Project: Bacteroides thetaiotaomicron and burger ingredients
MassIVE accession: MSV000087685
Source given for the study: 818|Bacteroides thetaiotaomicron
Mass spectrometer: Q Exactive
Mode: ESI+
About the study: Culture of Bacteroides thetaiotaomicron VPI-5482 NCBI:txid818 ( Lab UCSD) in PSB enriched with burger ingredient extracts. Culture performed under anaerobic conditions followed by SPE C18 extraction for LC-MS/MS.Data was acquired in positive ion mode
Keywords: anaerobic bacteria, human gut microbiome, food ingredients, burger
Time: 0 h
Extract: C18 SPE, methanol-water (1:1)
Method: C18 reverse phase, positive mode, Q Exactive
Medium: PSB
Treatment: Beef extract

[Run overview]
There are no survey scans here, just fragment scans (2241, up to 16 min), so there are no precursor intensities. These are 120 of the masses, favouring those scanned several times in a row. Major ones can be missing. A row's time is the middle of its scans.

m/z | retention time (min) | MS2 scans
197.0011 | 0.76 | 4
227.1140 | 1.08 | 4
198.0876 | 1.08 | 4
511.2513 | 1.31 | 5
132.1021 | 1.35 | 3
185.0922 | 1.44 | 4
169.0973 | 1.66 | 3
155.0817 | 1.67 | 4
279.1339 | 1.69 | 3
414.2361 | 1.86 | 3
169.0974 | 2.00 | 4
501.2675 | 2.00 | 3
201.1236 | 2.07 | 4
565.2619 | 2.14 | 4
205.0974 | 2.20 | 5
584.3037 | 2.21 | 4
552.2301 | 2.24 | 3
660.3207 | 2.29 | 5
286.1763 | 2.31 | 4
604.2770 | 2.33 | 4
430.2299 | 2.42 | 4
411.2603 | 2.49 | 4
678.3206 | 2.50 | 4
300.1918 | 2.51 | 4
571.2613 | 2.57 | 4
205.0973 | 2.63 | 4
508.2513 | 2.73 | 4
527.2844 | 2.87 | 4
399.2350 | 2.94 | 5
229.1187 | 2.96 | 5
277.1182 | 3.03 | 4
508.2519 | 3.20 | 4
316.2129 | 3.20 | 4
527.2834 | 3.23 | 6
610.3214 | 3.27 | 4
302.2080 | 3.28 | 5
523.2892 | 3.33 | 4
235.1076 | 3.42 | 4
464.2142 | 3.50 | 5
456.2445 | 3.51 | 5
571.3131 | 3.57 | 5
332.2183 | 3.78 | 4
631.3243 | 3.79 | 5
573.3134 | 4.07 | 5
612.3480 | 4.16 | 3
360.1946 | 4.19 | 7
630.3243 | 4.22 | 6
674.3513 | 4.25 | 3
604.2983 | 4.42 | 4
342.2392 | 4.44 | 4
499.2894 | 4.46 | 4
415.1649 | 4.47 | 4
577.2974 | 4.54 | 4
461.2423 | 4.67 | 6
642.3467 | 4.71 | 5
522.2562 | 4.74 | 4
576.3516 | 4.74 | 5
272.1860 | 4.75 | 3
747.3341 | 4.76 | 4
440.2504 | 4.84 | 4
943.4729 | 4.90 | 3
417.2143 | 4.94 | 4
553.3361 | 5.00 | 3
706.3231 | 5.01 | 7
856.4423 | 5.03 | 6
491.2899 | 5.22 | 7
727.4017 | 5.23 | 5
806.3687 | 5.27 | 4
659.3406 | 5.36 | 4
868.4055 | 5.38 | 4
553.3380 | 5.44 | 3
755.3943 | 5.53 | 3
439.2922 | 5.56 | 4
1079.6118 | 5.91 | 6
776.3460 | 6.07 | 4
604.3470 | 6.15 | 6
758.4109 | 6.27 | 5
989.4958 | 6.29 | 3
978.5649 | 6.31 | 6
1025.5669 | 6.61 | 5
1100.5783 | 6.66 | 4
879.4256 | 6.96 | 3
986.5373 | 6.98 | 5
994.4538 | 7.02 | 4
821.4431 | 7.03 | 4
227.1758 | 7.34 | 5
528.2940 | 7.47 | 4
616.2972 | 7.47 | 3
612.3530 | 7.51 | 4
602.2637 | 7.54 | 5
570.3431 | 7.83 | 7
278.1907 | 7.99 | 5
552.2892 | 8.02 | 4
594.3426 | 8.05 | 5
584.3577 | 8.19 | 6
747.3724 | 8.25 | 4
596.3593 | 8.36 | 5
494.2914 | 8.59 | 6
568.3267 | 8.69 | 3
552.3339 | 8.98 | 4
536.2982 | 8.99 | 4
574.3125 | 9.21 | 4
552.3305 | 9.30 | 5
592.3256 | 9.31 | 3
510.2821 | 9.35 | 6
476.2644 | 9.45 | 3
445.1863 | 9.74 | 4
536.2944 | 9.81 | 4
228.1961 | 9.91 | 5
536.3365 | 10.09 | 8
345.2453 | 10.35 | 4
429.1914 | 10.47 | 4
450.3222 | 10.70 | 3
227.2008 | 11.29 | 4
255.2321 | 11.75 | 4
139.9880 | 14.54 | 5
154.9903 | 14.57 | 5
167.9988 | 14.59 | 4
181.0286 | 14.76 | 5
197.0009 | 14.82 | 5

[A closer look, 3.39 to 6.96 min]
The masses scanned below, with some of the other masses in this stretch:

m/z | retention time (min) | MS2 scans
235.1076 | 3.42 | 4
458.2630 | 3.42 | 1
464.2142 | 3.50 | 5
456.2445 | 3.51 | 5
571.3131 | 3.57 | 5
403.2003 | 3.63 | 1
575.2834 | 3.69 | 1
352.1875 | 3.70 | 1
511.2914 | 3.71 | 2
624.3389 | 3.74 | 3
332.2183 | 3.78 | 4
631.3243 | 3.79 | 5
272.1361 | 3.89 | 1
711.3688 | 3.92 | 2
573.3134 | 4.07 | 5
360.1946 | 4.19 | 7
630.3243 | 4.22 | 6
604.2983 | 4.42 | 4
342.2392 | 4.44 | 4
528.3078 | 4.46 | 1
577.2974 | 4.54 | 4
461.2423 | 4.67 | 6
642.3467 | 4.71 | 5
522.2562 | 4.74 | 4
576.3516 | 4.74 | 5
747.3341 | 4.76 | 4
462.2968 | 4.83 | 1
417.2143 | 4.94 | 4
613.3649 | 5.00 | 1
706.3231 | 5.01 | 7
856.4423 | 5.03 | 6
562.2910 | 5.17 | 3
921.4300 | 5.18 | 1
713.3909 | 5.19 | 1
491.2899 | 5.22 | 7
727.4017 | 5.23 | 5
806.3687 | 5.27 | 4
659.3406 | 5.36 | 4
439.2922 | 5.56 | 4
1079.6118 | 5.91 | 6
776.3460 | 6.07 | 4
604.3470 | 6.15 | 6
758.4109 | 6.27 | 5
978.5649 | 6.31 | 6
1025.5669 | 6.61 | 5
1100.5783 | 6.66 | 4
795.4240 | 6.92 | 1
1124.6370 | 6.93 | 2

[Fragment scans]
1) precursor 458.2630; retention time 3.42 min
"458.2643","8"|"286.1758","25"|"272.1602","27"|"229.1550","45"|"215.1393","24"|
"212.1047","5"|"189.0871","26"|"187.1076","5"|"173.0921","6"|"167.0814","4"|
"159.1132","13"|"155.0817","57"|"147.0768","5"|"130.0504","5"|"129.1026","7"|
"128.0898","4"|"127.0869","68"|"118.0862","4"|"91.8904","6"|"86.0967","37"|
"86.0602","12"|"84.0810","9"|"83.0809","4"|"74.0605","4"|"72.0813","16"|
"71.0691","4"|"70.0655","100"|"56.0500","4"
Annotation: By mass alone: 173.0921 C7H13N2O3+, 159.1132 C7H15N2O2+, 155.0817 C7H11N2O2+, 130.0504 C5H8NO3+, 129.1026 C6H13N2O+, 127.0869 C6H11N2O+, 86.0967 C5H12N+, 86.0602 C4H8NO+, 84.0810 C5H10N+, 72.0813 C4H10N+, 70.0655 C4H8N+. Possible markers: 86.0967 (leucine or isoleucine immonium), 70.0655 (proline immonium). No confident formula. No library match.

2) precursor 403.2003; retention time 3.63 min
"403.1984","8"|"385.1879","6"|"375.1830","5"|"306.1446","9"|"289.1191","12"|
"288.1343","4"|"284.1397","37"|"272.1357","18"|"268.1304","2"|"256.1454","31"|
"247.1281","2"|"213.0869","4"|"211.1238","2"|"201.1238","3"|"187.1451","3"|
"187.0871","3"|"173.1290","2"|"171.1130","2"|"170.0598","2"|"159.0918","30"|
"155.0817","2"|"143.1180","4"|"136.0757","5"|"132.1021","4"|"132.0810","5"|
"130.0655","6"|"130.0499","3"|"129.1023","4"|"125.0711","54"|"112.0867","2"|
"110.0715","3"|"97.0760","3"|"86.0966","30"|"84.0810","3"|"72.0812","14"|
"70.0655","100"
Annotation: Likely CC(O)C(NC(=O)C(Cc1c[nH]c2ccccc12)NC(=O)C1CCCN1)C(=O)O or a close isomer (C20H26N4O5, [M+H]+). Estimated probability 0.76. Likely class: Carboxylic acids and derivatives.
Fragment ions: 70.0655 = C4H8N+; 72.0812 = C4H10N+; 86.0966 = C5H12N+; 125.0711 = C6H9N2O+; 129.1023 = C6H13N2O+; 130.0655 = C9H8N+; 132.0810 = C9H10N+; 136.0757 = C8H10NO+; 143.1180 = C7H15N2O+; 159.0918 = C10H11N2+; 256.1454 = C15H18N3O+; 284.1397 = C16H18N3O2+; 288.1343 = C15H18N3O3+; 289.1191 = C15H17N2O4+; 306.1446 = C15H20N3O4+ (C5H7NO lost); 385.1879 = C20H25N4O4+ (H2O lost); 403.1984 = C20H27N4O5+ (precursor)

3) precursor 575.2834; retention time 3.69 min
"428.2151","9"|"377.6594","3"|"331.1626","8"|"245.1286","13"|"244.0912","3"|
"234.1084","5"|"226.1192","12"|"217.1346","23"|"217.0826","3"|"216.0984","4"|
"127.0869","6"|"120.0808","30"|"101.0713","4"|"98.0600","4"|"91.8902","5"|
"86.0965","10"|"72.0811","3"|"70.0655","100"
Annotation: Likely NC(=O)CCC(NC(=O)C1CCCN1C(=O)C1CCCN1C(=O)C(N)Cc1ccccc1)C(=O)NC(CO)C(=O)O or a close isomer (C27H38N6O8, [M+H]+). Estimated probability 0.73. Likely class: Polypeptides.
Fragment ions: 70.0655 = C4H8N+; 86.0965 = C5H12N+; 98.0600 = C5H8NO+; 120.0808 = C8H10N+; 127.0869 = C6H11N2O+; 217.1346 = C13H17N2O+; 226.1192 = C10H16N3O3+; 234.1084 = C8H16N3O5+; 245.1286 = C14H17N2O2+; 331.1626 = C13H23N4O6+; 428.2151 = C18H30N5O7+

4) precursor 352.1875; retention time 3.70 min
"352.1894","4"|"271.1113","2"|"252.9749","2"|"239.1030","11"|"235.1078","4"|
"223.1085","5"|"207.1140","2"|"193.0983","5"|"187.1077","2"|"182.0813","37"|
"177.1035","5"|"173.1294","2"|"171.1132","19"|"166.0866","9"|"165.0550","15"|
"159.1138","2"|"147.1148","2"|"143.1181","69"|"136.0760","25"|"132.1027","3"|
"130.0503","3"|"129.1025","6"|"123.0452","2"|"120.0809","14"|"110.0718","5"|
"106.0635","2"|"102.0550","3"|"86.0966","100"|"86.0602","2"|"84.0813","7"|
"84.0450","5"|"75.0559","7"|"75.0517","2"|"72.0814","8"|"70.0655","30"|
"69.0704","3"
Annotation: Tentatively Gly-Ile-Tyr, CCC(C)C(NC(=O)CN)C(=O)NC(Cc1ccc(O)cc1)C(=O)O or a related isomer (C17H25N3O5, [M+H]+). Estimated probability 0.52.
Fragment ions: 70.0655 = C4H8N+; 72.0814 = C4H10N+; 75.0559 = C2H7N2O+; 84.0450 = C4H6NO+; 84.0813 = C5H10N+; 86.0966 = C5H12N+; 110.0718 = C5H8N3+; 120.0809 = C8H10N+; 129.1025 = C6H13N2O+; 136.0760 = C8H10NO+; 143.1181 = C7H15N2O+; 165.0550 = C9H9O3+; 166.0866 = C9H12NO2+; 171.1132 = C8H15N2O2+; 182.0813 = C9H12NO3+; 193.0983 = C10H13N2O2+; 223.1085 = C11H15N2O3+; 239.1030 = C11H15N2O4+; 352.1894 = C17H26N3O5+ (precursor)
Chance of each structure for C17H25N3O5 [M+H]+: Gly-Ile-Tyr, CCC(C)C(NC(=O)CN)C(=O)NC(Cc1ccc(O)cc1)C(=O)O, p=0.07; Gly-Leu-Tyr, CC(C)CC(NC(=O)CN)C(=O)NC(Cc1ccc(O)cc1)C(=O)O, p=0.07; Leu-Gly-Tyr, CC(C)CC(N)C(=O)NCC(=O)NC(Cc1ccc(O)cc1)C(=O)O, p=0.06; Ile-Gly-Tyr, CCC(C)C(N)C(=O)NCC(=O)NC(Cc1ccc(O)cc1)C(=O)O, p=0.04; none of these, p=0.76

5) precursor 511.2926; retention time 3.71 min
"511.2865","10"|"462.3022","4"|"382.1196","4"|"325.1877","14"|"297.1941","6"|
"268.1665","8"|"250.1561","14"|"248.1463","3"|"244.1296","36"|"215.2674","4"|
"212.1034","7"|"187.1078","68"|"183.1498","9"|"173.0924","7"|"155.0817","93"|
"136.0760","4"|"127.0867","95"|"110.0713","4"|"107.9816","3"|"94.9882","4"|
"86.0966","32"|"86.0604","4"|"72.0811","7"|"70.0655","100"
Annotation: By mass alone: 173.0924 C7H13N2O3+, 155.0817 C7H11N2O2+, 127.0867 C6H11N2O+, 86.0966 C5H12N+, 72.0811 C4H10N+, 70.0655 C4H8N+. Possible markers: 86.0966 (leucine or isoleucine immonium), 70.0655 (proline immonium). Formula candidates: C28H39N4O5+ 0.09. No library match.

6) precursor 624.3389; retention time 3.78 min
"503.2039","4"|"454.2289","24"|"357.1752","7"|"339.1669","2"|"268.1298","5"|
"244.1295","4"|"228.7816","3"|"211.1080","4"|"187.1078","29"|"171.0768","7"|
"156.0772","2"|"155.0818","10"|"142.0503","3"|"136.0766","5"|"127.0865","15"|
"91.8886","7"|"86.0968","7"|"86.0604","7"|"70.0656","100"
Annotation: By mass alone: 171.0768 C7H11N2O3+, 155.0818 C7H11N2O2+, 127.0865 C6H11N2O+, 86.0968 C5H12N+, 86.0604 C4H8NO+, 70.0656 C4H8N+. Possible markers: 70.0656 (proline immonium). No confident formula. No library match.

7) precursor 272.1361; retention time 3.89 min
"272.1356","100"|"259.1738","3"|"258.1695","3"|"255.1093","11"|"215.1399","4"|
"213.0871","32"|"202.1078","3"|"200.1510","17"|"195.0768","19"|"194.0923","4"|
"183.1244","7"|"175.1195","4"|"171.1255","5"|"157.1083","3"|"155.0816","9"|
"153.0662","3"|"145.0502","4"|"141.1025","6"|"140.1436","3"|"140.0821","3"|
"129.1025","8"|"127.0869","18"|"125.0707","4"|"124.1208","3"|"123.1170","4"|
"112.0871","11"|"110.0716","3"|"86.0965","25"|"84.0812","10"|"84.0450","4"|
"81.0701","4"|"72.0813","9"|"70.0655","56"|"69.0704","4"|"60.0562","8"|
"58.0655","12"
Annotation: Best ion formula, uncertain: C10H18N5O4+. Estimated probability 0.68. Likely class: Carboxylic acids and derivatives.
Fragment ions: 58.0655 = C3H8N+; 69.0704 = C5H9+; 70.0655 = C4H8N+; 72.0813 = C4H10N+; 81.0701 = C6H9+; 84.0450 = C4H6NO+; 84.0812 = C5H10N+; 86.0965 = C5H12N+; 110.0716 = C5H8N3+; 112.0871 = C5H10N3+; 125.0707 = C6H9N2O+; 127.0869 = C6H11N2O+; 129.1025 = C6H13N2O+; 140.0821 = C6H10N3O+; 141.1025 = C7H13N2O+; 153.0662 = C7H9N2O2+; 155.0816 = C7H11N2O2+; 157.1083 = C6H13N4O+; 175.1195 = C6H15N4O2+ (C4H3NO2 lost); 183.1244 = C8H15N4O+ (C2H3NO3 lost); 194.0923 = C9H12N3O2+ (CH6N2O2 lost); 195.0768 = C9H11N2O3+ (CH7N3O lost); 200.1510 = C8H18N5O+ (C2O3 lost); 213.0871 = C9H13N2O4+ (CH5N3 lost); 255.1093 = C10H15N4O4+ (NH3 lost); 272.1356 = C10H18N5O4+ (precursor)

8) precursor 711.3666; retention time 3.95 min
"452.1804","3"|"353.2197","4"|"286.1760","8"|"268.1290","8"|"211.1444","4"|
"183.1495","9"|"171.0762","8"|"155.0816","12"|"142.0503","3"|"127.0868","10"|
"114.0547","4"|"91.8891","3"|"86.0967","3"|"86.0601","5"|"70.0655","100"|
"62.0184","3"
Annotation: Ion C31H51N8O11+, likely [M+H]+ of C31H50N8O11; structure open. Estimated probability 0.85. Likely class: Polypeptides.
Fragment ions: 70.0655 = C4H8N+; 86.0601 = C4H8NO+; 127.0868 = C6H11N2O+; 155.0816 = C7H11N2O2+; 171.0762 = C7H11N2O3+; 183.1495 = C10H19N2O+; 211.1444 = C11H19N2O2+; 268.1290 = C12H18N3O4+; 286.1760 = C13H24N3O4+

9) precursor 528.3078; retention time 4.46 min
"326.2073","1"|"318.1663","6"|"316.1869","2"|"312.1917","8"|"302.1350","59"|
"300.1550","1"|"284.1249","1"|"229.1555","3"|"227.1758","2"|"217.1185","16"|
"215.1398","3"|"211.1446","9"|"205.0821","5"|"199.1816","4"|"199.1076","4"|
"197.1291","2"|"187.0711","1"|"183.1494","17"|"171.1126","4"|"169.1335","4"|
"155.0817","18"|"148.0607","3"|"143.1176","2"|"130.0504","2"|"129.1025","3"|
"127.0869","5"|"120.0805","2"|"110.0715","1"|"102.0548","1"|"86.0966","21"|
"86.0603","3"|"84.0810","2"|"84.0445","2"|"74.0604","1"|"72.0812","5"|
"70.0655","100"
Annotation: By mass alone: 155.0817 C7H11N2O2+, 127.0869 C6H11N2O+, 86.0966 C5H12N+, 72.0812 C4H10N+, 70.0655 C4H8N+. Possible markers: 86.0966 (leucine or isoleucine immonium), 70.0655 (proline immonium). Formula candidates: C29H42N3O6+ 0.38. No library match.

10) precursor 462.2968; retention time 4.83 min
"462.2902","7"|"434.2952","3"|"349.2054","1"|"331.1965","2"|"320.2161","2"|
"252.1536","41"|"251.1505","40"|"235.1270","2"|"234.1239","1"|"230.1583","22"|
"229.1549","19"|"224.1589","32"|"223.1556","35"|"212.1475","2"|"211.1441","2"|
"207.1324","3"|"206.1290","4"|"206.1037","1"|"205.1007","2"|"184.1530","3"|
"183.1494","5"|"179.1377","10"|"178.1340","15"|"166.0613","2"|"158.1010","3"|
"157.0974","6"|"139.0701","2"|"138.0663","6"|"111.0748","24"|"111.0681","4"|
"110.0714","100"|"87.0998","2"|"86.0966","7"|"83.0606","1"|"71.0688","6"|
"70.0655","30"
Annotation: Best ion formula, uncertain: C25H40N3O5+.

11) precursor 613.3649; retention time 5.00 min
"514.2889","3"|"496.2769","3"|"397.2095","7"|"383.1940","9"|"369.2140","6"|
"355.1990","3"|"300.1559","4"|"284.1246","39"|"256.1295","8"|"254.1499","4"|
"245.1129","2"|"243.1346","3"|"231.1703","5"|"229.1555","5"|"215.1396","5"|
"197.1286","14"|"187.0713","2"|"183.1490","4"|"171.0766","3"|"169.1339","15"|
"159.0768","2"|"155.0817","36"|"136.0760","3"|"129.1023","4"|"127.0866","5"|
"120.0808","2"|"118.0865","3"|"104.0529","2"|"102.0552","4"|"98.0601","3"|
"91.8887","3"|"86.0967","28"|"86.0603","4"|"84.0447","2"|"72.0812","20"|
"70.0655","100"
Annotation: By mass alone: 169.1339 C9H17N2O+, 155.0817 C7H11N2O2+, 127.0866 C6H11N2O+, 86.0967 C5H12N+, 72.0812 C4H10N+, 70.0655 C4H8N+. Possible markers: 86.0967 (leucine or isoleucine immonium), 70.0655 (proline immonium). No confident formula. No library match.

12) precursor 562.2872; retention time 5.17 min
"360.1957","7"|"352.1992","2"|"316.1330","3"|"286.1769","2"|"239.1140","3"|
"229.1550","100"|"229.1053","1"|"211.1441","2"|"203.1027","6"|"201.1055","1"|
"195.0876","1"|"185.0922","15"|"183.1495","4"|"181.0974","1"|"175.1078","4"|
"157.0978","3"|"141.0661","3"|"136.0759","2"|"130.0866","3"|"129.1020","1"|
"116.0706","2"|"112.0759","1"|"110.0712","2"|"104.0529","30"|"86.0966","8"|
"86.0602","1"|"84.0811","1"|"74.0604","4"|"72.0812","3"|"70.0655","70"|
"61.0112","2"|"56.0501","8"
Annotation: Best ion formula, uncertain: C27H40N5O8+. This ion alone may not settle the call. Estimated probability 0.64.
Fragment ions: 56.0501 = C3H6N+; 70.0655 = C4H8N+; 86.0966 = C5H12N+; 183.1495 = C10H19N2O+; 185.0922 = C8H13N2O3+; 203.1027 = C8H15N2O4+; 229.1550 = C11H21N2O3+; 360.1957 = C24H26NO2+

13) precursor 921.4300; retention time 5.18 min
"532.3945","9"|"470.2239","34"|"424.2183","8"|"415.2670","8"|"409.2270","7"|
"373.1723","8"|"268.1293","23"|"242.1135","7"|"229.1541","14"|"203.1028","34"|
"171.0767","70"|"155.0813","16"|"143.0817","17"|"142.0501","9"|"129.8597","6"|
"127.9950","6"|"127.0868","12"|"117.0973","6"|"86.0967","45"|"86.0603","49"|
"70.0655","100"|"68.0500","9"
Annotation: By mass alone: 171.0767 C7H11N2O3+, 143.0817 C6H11N2O2+, 142.0501 C6H8NO3+, 127.0868 C6H11N2O+, 86.0967 C5H12N+, 86.0603 C4H8NO+, 70.0655 C4H8N+, 68.0500 C4H6N+. Possible markers: 86.0967 (leucine or isoleucine immonium), 70.0655 (proline immonium). No confident formula. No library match.

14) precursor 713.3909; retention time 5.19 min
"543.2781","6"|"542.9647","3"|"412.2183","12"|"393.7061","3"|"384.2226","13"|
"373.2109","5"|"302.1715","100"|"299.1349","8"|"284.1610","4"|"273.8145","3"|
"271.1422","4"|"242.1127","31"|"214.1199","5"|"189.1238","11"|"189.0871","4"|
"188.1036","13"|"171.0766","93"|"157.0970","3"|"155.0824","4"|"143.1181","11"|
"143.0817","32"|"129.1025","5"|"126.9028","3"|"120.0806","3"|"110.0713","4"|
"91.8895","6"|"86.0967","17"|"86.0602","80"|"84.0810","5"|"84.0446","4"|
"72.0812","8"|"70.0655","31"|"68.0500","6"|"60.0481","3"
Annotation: By mass alone: 171.0766 C7H11N2O3+, 143.1181 C7H15N2O+, 143.0817 C6H11N2O2+, 86.0967 C5H12N+, 86.0602 C4H8NO+, 84.0810 C5H10N+, 72.0812 C4H10N+, 70.0655 C4H8N+, 68.0500 C4H6N+. Possible markers: 86.0967 (leucine or isoleucine immonium), 70.0655 (proline immonium). No confident formula. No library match.

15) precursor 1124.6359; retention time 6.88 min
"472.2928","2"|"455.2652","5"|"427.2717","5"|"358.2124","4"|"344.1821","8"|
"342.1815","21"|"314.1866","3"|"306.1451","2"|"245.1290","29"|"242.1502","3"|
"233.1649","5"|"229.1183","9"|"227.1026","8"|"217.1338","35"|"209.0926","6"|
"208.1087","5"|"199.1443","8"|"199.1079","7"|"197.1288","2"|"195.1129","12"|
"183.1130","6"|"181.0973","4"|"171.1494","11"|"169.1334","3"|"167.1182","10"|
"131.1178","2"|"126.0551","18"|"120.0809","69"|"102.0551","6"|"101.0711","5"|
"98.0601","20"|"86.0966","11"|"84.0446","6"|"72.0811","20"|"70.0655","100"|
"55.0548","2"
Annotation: By mass alone: 171.1494 C9H19N2O+, 167.1182 C9H15N2O+, 126.0551 C6H8NO2+, 120.0809 C8H10N+, 102.0551 C4H8NO2+, 101.0711 C4H9N2O+, 98.0601 C5H8NO+, 86.0966 C5H12N+, 84.0446 C4H6NO+, 72.0811 C4H10N+, 70.0655 C4H8N+. Possible markers: 120.0809 (phenylalanine immonium), 70.0655 (proline immonium). No confident formula. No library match.

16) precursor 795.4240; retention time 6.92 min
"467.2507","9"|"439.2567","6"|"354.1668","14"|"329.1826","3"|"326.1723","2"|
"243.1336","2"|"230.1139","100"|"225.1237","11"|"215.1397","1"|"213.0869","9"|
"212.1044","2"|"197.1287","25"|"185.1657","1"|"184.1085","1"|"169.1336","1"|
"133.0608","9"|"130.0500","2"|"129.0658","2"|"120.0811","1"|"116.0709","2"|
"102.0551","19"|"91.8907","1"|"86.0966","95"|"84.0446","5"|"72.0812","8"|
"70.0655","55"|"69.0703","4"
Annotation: Ion C36H59N8O12+, likely [M+H]+ of C36H58N8O12; structure open. Estimated probability 0.89.
Fragment ions: 69.0703 = C5H9+; 70.0655 = C4H8N+; 72.0812 = C4H10N+; 84.0446 = C4H6NO+; 86.0966 = C5H12N+; 102.0551 = C4H8NO2+; 133.0608 = C4H9N2O3+; 197.1287 = C10H17N2O2+; 213.0869 = C9H13N2O4+; 225.1237 = C11H17N2O3+; 230.1139 = C9H16N3O4+

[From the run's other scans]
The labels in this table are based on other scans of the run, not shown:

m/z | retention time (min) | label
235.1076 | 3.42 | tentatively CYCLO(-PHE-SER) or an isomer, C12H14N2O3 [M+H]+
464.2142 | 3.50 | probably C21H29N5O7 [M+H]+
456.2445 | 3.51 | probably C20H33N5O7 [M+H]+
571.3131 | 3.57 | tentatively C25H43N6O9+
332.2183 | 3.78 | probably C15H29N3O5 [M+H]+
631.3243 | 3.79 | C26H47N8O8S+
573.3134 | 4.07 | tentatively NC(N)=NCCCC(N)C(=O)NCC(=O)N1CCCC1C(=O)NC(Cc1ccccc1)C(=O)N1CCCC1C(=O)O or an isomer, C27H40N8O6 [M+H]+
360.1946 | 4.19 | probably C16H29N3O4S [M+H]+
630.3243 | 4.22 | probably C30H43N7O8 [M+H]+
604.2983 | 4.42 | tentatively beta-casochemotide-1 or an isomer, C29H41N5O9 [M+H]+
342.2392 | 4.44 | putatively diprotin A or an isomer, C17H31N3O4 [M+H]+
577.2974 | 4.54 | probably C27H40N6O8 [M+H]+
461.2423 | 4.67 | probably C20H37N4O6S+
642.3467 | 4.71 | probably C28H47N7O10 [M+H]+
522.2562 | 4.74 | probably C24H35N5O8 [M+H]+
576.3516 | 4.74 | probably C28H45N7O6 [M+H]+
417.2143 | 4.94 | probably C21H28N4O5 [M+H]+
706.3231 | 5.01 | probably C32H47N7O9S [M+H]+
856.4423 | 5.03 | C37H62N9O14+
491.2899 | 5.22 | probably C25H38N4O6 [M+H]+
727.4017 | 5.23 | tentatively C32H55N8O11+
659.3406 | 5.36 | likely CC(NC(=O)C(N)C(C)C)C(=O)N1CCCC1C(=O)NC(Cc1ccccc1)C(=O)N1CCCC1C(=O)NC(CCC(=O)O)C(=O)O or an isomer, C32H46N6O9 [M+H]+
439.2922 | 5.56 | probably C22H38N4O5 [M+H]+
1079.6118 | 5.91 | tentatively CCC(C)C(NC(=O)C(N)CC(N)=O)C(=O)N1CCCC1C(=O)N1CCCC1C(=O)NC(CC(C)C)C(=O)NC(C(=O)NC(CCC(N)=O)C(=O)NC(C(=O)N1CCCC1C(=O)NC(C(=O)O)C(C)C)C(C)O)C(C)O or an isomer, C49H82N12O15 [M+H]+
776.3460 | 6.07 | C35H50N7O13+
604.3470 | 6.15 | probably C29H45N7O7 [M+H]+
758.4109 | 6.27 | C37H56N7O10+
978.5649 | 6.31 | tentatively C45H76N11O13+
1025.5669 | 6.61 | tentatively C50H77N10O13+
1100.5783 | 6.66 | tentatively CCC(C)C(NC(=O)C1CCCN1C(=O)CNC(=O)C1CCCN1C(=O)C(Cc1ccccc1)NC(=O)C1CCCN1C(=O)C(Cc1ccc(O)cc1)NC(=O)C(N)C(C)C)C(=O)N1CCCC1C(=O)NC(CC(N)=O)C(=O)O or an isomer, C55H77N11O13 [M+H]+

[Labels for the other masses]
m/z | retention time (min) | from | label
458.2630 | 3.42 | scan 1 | not assigned
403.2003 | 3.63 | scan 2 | likely CC(O)C(NC(=O)C(Cc1c[nH]c2ccccc12)NC(=O)C1CCCN1)C(=O)O or an isomer, C20H26N4O5 [M+H]+
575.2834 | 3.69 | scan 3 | likely NC(=O)CCC(NC(=O)C1CCCN1C(=O)C1CCCN1C(=O)C(N)Cc1ccccc1)C(=O)NC(CO)C(=O)O or an isomer, C27H38N6O8 [M+H]+
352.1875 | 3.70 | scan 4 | tentatively Gly-Ile-Tyr or an isomer, C17H25N3O5 [M+H]+
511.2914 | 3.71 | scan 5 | not assigned
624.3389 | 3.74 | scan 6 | not assigned
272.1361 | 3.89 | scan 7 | tentatively C10H18N5O4+
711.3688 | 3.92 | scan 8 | probably C31H50N8O11 [M+H]+
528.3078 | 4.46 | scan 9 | not assigned
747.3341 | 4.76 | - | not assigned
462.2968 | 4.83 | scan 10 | tentatively C25H40N3O5+
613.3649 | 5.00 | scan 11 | not assigned
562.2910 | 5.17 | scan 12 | tentatively C27H40N5O8+
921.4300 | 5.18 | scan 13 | not assigned
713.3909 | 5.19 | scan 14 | not assigned
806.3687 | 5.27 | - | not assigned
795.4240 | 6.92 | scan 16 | probably C36H58N8O12 [M+H]+
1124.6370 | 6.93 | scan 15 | not assigned